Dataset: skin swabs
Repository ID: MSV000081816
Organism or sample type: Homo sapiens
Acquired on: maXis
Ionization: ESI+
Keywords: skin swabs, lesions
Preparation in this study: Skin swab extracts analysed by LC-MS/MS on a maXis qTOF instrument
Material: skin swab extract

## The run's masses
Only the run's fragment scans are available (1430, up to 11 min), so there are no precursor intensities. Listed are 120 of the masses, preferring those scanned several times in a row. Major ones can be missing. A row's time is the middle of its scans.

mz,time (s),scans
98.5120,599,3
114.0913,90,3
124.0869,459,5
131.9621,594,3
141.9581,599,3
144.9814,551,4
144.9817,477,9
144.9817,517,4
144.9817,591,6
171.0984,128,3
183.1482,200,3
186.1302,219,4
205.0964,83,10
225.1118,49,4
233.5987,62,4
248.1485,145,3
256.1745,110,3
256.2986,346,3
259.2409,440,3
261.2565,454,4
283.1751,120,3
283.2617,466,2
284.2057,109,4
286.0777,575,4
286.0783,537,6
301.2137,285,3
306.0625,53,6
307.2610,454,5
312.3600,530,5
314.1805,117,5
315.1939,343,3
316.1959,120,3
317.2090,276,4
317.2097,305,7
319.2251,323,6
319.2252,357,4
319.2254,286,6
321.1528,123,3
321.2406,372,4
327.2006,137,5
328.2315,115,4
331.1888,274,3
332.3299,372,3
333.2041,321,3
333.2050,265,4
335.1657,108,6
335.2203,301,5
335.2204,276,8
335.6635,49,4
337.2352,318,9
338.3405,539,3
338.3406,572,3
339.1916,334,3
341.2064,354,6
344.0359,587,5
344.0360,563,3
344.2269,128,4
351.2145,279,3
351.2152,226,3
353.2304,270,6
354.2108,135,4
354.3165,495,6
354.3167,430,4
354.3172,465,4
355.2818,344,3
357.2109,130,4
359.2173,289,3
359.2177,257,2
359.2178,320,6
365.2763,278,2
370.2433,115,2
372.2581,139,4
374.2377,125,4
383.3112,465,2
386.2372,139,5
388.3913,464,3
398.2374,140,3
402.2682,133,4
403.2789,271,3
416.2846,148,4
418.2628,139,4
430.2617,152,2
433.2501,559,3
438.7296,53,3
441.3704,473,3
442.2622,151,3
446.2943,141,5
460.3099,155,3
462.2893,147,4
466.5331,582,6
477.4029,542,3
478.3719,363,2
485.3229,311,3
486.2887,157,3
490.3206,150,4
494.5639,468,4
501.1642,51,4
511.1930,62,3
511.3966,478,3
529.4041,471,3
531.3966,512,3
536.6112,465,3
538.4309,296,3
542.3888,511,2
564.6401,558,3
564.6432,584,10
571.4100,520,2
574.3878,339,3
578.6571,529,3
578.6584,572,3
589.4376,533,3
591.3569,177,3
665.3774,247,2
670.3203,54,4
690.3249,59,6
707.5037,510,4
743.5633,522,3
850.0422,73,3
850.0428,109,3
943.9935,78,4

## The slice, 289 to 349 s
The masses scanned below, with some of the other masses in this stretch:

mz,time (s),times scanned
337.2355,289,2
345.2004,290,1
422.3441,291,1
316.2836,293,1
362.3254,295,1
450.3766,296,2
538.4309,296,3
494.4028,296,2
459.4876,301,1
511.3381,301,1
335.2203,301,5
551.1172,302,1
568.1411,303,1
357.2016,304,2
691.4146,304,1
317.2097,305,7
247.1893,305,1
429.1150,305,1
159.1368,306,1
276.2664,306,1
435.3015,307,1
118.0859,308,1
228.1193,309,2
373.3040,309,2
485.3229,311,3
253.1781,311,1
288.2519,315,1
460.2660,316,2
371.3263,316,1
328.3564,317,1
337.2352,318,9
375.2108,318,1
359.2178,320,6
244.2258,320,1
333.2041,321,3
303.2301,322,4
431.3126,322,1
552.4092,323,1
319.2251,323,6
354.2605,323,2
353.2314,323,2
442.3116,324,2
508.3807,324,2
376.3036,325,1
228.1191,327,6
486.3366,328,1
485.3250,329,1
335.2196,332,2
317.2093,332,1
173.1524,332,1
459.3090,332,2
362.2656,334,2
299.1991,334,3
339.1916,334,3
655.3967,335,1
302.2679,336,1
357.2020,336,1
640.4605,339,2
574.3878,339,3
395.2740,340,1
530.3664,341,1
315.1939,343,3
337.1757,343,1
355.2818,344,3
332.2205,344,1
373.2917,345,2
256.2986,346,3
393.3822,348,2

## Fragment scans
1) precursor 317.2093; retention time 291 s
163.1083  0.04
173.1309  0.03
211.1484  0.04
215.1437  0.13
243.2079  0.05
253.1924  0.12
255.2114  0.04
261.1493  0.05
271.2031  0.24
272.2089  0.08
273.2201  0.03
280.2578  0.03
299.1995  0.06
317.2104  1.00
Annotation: Best ion formula, uncertain: C20H29O3+. (p = 0.80).
Assigned peaks: 317.2104 C20H29O3+ precursor; 299.1995 C20H27O2+; 273.2201 C19H29O+; 271.2031 C19H27O+; 261.1493 C16H21O3+; 255.2114 C19H27+; 253.1924 C19H25+; 243.2079 C18H27+; 215.1437 C15H19O+; 211.1484 C16H19+; 173.1309 C13H17+

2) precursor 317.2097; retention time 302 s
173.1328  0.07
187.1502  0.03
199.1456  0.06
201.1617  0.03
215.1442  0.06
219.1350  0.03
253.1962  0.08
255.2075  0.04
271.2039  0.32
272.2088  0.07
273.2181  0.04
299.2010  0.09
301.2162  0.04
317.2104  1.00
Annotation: Likely formula C20H28O3 ([M+H]+, ion C20H29O3+). (p = 0.84).
Assigned peaks: 317.2104 C20H29O3+ precursor; 299.2010 C20H27O2+; 273.2181 C19H29O+; 271.2039 C19H27O+; 255.2075 C19H27+; 253.1962 C19H25+; 215.1442 C15H19O+; 201.1617 C15H21+; 199.1456 C15H19+; 173.1328 C13H17+

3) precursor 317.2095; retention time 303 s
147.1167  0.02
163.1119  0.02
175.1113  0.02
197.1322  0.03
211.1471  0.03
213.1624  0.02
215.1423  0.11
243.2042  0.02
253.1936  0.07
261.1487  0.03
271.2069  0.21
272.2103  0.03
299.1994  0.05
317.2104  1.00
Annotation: Composition C20H29O3+; not identified further. This scan alone may not settle the call. (p = 0.94).
Assigned peaks: 317.2104 C20H29O3+ precursor; 299.1994 C20H27O2+; 271.2069 C19H27O+; 261.1487 C16H21O3+; 253.1936 C19H25+; 215.1423 C15H19O+; 213.1624 C16H21+; 211.1471 C16H19+; 197.1322 C15H17+; 175.1113 C12H15O+; 163.1119 C11H15O+; 147.1167 C11H15+

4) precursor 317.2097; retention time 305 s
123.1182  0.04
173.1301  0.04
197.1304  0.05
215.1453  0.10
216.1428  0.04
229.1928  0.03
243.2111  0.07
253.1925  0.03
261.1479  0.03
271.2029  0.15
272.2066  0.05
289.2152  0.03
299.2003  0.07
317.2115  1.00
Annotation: Composition C20H29O3+; not identified further. (p = 0.99).
Assigned peaks: 317.2115 C20H29O3+ precursor; 299.2003 C20H27O2+; 289.2152 C19H29O2+; 271.2029 C19H27O+; 261.1479 C16H21O3+; 253.1925 C19H25+; 243.2111 C18H27+; 229.1928 C17H25+; 215.1453 C15H19O+; 197.1304 C15H17+; 123.1182 C9H15+

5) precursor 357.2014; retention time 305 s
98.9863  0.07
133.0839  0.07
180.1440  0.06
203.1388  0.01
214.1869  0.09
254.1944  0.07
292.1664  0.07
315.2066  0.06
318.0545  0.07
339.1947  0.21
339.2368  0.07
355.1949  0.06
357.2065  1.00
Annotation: Best ion formula, uncertain: C20H30NaO4+. This scan alone may not settle the call.

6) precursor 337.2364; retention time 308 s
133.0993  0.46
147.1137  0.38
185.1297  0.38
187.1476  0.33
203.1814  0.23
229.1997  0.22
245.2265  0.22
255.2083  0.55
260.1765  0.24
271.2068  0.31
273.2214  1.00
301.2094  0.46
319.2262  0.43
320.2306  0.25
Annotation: Formula candidates: C20H33O4+ 0.88. Assuming C20H33O4+: assigned ions: 319.2262 C20H31O3+, 273.2214 C19H29O+, 271.2068 C19H27O+, 255.2083 C19H27+, 245.2265 C18H29+, 203.1814 C15H23+, 187.1476 C14H19+, 133.0993 C10H13+. Neutral losses: H2O to 319.2262, CH2O2 + H2O to 273.2214.

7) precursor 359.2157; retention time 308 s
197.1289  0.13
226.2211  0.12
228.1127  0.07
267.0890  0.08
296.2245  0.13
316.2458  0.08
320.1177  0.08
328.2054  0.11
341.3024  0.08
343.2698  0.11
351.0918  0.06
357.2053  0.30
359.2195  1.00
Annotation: Best ion formula, uncertain: C20H32NaO4+. This scan alone may not settle the call.

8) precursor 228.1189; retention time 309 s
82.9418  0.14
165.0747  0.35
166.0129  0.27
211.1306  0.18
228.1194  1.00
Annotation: Best ion formula, uncertain: C9H19NNaO4+. This ion alone may not settle the call.

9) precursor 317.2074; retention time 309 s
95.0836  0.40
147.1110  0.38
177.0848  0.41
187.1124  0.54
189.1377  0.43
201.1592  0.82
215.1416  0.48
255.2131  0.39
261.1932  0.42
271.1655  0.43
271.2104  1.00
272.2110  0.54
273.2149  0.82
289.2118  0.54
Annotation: Composition C20H29O3+; not identified further. This scan alone may not settle the call.

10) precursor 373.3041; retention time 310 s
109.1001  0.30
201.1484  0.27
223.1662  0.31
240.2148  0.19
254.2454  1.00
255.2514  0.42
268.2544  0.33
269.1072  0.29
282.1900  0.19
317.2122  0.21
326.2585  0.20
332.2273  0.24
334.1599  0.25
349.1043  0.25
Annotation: Tentatively CCCCCCCCCCCCCC(=O)NCCN(CCO)CC(=O)O or a related isomer (C20H40N2O4, [M+H]+). (p = 0.56). Likely class: Carboxylic acids and derivatives. This scan alone may not settle the call.
Assigned peaks: 254.2454 C16H32NO+; 223.1662 C9H23N2O4+; 201.1484 C11H21O3+; 109.1001 C8H13+

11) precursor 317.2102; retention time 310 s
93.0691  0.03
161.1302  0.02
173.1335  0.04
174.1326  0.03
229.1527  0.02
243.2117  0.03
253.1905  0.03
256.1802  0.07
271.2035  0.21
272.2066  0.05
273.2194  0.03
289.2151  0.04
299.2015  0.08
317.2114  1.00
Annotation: Likely formula C20H28O3 ([M+H]+, ion C20H29O3+). (p = 0.79).
Assigned peaks: 317.2114 C20H29O3+ precursor; 299.2015 C20H27O2+; 289.2151 C19H29O2+; 273.2194 C19H29O+; 271.2035 C19H27O+; 243.2117 C18H27+; 173.1335 C13H17+; 93.0691 C7H9+

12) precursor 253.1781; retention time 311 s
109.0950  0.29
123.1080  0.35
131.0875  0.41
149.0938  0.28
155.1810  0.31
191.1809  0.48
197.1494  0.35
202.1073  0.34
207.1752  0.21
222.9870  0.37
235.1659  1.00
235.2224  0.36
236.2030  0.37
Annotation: Neutral losses: H2O to 235.1659. By mass alone: 155.1810 C11H23+.

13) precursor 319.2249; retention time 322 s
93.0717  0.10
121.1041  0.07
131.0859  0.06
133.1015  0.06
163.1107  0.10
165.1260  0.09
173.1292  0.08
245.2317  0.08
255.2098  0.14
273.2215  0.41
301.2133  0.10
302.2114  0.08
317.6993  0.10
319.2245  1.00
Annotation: Composition C20H31O3+; not identified further. (p = 0.98).
Chance of each structure for C20H30O3 [M+H]+: 0.25 Steviol, C=C1CC23CCC4C(C)(C(=O)O)CCCC4(C)C2CCC1(O)C3; 0.14 Isosteviol, CC12CCC3C(CCC4C(C)(C(=O)O)CCCC34C)(CC1=O)C2; 0.61 none of these
Assigned peaks: 319.2245 C20H31O3+ precursor; 301.2133 C20H29O2+; 273.2215 C19H29O+; 255.2098 C19H27+; 165.1260 C11H17O+; 163.1107 C11H15O+; 133.1015 C10H13+; 131.0859 C10H11+

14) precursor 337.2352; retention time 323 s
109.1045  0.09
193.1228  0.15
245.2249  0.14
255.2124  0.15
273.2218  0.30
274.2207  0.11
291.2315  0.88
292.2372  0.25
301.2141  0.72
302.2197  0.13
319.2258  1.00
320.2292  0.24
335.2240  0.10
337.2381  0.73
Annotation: Best ion formula, uncertain: C20H33O4+. (p = 0.80).
Assigned peaks: 337.2381 C20H33O4+ precursor; 319.2258 C20H31O3+; 301.2141 C20H29O2+; 291.2315 C19H31O2+; 273.2218 C19H29O+; 255.2124 C19H27+; 245.2249 C18H29+; 193.1228 C12H17O2+

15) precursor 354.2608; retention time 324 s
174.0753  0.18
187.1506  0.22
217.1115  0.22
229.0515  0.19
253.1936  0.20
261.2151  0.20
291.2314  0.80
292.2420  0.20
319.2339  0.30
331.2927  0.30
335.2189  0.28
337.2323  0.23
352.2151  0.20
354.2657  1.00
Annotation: Best ion formula, uncertain: C20H36NO4+. This scan alone may not settle the call.

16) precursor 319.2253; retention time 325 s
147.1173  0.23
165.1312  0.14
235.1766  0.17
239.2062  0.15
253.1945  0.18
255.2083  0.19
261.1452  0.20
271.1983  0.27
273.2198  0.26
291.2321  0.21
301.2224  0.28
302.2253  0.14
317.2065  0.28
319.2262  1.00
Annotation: Best ion formula, uncertain: C20H31O3+.

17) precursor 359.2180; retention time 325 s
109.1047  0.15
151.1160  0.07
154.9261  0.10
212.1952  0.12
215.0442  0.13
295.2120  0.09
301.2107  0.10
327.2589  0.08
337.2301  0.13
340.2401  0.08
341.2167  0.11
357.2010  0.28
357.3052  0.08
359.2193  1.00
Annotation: Composition C20H32NaO4+; not identified further. This scan alone may not settle the call.

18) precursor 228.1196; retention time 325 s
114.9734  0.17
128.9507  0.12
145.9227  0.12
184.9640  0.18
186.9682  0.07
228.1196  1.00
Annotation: Composition C9H19NNaO4+; not identified further. This ion alone may not settle the call.

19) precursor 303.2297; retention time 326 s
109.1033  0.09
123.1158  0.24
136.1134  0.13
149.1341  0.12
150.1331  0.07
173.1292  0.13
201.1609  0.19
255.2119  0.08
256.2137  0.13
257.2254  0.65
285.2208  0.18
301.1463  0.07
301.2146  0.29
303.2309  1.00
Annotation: Composition C20H31O2+; not identified further. (p = 0.98). Likely class: Prenol lipids.
Assigned peaks: 303.2309 C20H31O2+ precursor; 285.2208 C20H29O+; 257.2254 C19H29+; 255.2119 C19H27+; 149.1341 C11H17+; 123.1158 C9H15+

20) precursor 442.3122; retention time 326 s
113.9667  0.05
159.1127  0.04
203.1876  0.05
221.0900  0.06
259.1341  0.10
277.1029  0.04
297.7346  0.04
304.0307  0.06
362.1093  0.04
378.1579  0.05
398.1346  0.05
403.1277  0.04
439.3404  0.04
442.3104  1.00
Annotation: Best ion formula, uncertain: C22H45NNaO6+. This ion alone may not settle the call.

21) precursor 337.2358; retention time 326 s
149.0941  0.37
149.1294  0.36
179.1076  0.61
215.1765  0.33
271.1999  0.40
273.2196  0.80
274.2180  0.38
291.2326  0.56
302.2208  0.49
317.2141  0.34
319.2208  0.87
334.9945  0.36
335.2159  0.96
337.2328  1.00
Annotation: Likely formula C20H32O4 ([M+H]+, ion C20H33O4+).

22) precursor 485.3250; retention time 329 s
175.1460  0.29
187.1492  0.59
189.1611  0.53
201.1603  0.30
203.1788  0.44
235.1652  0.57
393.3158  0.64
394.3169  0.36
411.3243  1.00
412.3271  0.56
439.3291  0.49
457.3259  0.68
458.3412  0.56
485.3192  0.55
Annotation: Neutral losses: C2H2O3 to 411.3243.

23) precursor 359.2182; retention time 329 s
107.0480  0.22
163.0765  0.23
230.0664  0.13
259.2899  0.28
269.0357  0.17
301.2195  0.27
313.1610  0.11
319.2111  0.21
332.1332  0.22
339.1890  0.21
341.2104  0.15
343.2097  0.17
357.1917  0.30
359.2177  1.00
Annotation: Elutes with scan 21, and together they fit one molecule, C20H32O4, as [M+H]+ there and [M+Na]+ here. The ion is then C20H32NaO4+.

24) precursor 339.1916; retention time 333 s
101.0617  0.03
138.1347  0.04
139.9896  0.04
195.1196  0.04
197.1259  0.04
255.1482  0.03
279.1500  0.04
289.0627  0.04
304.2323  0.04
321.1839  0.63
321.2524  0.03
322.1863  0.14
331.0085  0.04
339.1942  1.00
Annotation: Likely formula C20H28O3 ([M+Na]+, ion C20H28NaO3+). This scan alone may not settle the call. (p = 0.82).
Chance of each structure for C20H28O3 [M+Na]+: 0.16 CC(C)(O)c1ccc2c(c1)CCC1C(C)(C(=O)O)CCCC21C; 0.08 CC(C)c1ccc2c(c1)C(O)CC1C(C)(C(=O)O)CCCC21C; 0.76 none of these
Assigned peaks: 339.1942 C20H28NaO3+ precursor; 321.1839 C20H26NaO2+

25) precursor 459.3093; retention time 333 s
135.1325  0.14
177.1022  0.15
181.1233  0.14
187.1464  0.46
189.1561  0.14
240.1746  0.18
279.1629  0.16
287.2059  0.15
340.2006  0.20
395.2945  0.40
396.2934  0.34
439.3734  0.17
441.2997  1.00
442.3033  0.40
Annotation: Best ion formula, uncertain: C28H43O5+.

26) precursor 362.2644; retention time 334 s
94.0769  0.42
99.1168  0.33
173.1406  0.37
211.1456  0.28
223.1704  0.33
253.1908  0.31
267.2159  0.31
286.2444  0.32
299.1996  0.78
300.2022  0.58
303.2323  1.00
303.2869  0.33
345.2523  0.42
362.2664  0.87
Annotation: Best ion formula, uncertain: C22H36NO3+. This scan alone may not settle the call.

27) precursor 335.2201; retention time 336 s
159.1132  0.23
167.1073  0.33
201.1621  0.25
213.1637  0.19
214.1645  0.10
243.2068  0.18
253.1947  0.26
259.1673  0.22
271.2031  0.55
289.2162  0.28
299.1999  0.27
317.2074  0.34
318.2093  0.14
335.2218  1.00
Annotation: Likely formula C20H30O4 ([M+H]+, ion C20H31O4+). (p = 0.83).
Assigned peaks: 335.2218 C20H31O4+ precursor; 317.2074 C20H29O3+; 299.1999 C20H27O2+; 289.2162 C19H29O2+; 271.2031 C19H27O+; 259.1673 C17H23O2+; 253.1947 C19H25+; 213.1637 C16H21+; 201.1621 C15H21+; 167.1073 C10H15O2+

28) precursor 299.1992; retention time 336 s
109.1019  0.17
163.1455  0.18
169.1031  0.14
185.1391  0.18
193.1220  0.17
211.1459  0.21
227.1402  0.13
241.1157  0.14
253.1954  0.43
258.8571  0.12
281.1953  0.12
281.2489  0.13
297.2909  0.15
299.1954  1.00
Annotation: Neutral losses: CH2O2 to 253.1954. By mass alone: 109.1019 C8H13+.

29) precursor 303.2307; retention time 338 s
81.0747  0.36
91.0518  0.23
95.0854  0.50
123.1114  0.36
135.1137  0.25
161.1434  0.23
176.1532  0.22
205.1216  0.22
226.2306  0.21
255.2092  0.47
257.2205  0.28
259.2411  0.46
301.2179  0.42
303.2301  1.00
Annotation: Best ion formula, uncertain: C20H31O2+. Much of the strong signal is not assigned to this ion.

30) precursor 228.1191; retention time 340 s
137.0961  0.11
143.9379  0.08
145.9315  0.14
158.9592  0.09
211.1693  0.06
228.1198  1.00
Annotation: Best ion formula, uncertain: C9H19NNaO4+. This ion alone may not settle the call.

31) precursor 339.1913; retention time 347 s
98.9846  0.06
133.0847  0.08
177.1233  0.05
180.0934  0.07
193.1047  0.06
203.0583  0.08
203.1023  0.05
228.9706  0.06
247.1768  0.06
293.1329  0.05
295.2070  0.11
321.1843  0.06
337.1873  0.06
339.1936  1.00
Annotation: Composition C20H28NaO3+; not identified further. This ion alone may not settle the call.

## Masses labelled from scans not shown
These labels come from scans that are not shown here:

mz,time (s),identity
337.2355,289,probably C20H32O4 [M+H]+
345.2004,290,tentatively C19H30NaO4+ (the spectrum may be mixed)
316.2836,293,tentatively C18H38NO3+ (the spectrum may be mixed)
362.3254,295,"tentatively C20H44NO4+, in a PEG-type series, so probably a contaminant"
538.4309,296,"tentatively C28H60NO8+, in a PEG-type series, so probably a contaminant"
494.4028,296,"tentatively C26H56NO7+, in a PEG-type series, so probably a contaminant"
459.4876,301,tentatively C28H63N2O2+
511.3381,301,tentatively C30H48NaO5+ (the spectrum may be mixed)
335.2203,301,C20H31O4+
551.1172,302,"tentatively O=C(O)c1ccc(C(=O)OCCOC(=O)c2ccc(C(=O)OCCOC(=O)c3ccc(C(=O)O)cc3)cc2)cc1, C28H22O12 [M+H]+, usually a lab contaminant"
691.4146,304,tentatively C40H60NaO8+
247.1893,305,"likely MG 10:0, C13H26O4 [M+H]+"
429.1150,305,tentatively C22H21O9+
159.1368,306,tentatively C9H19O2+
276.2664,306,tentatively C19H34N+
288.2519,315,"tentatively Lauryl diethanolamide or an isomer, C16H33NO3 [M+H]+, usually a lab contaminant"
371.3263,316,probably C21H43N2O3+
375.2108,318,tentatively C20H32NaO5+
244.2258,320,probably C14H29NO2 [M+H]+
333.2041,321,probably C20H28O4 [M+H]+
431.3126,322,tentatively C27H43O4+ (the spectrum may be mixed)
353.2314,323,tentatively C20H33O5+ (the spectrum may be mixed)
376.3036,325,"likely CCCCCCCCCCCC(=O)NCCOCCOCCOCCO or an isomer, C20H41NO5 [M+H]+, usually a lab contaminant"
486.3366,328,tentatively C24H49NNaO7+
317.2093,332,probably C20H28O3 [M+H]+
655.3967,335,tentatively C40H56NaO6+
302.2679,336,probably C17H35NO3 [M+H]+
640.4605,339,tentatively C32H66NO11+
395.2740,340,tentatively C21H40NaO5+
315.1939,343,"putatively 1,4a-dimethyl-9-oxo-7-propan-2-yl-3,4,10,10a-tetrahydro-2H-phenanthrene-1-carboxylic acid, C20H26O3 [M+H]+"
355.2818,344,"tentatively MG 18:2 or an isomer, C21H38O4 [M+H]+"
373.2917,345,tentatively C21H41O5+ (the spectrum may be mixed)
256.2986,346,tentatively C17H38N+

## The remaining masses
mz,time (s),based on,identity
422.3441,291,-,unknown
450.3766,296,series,"probably a PEG-type polymer or detergent, in a series 44.026 Da apart in neutral mass"
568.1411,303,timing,"probably [M+NH4]+ of the molecule that gives 551.1172 (C28H22O12), usually a lab contaminant"
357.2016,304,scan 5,tentatively C20H30NaO4+
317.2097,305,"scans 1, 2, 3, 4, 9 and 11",probably C20H28O3 [M+H]+
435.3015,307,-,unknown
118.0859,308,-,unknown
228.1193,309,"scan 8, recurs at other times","tentatively C9H19NNaO4+ (perhaps background, or a peak's tail)"
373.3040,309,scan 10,"tentatively CCCCCCCCCCCCCC(=O)NCCN(CCO)CC(=O)O or an isomer, C20H40N2O4 [M+H]+, usually a lab contaminant"
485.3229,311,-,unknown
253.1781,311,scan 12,unknown
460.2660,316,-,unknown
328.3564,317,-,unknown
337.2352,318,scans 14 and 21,probably C20H32O4 [M+H]+
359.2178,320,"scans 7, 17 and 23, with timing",probably [M+Na]+ of the molecule that gives 337.2352 (C20H32O4)
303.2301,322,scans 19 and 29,C20H31O2+
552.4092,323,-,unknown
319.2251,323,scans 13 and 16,C20H31O3+
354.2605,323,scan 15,tentatively C20H36NO4+
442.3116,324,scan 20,tentatively C22H45NNaO6+
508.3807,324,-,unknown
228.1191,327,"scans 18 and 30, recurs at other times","probably C9H19NNaO4+ (perhaps background, or a peak's tail)"
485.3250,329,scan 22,unknown
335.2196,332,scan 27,probably C20H30O4 [M+H]+
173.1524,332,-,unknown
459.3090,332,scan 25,tentatively C28H43O5+
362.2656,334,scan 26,tentatively C22H36NO3+
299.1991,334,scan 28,unknown
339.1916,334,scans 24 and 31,probably C20H28O3 [M+Na]+
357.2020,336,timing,probably [M+Na]+ of the molecule that gives 335.2196 (C20H30O4)
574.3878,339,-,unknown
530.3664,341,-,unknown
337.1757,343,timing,probably [M+Na]+ of the molecule that gives 315.1939 (C20H26O3)
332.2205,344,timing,probably [M+NH4]+ of the molecule that gives 315.1939 (C20H26O3)
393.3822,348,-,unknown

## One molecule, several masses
- At 302 s, 2 masses probably come from one molecule, tentatively O=C(O)c1ccc(C(=O)OCCOC(=O)c2ccc(C(=O)OCCOC(=O)c3ccc(C(=O)O)cc3)cc2)cc1 (C28H22O12), usually a lab contaminant: 551.1172 [M+H]+ and 568.1411 [M+NH4]+.
- At 318 s, 2 masses probably come from one molecule, C20H32O4: 337.2352 [M+H]+ and 359.2178 [M+Na]+.
- At 332 s, 2 masses probably come from one molecule, C20H30O4: 335.2196 [M+H]+ and 357.2020 [M+Na]+.
- At 343 s, 3 masses probably come from one molecule, putatively 1,4a-dimethyl-9-oxo-7-propan-2-yl-3,4,10,10a-tetrahydro-2H-phenanthrene-1-carboxylic acid (C20H26O3): 315.1939 [M+H]+, 337.1757 [M+Na]+ and 332.2205 [M+NH4]+.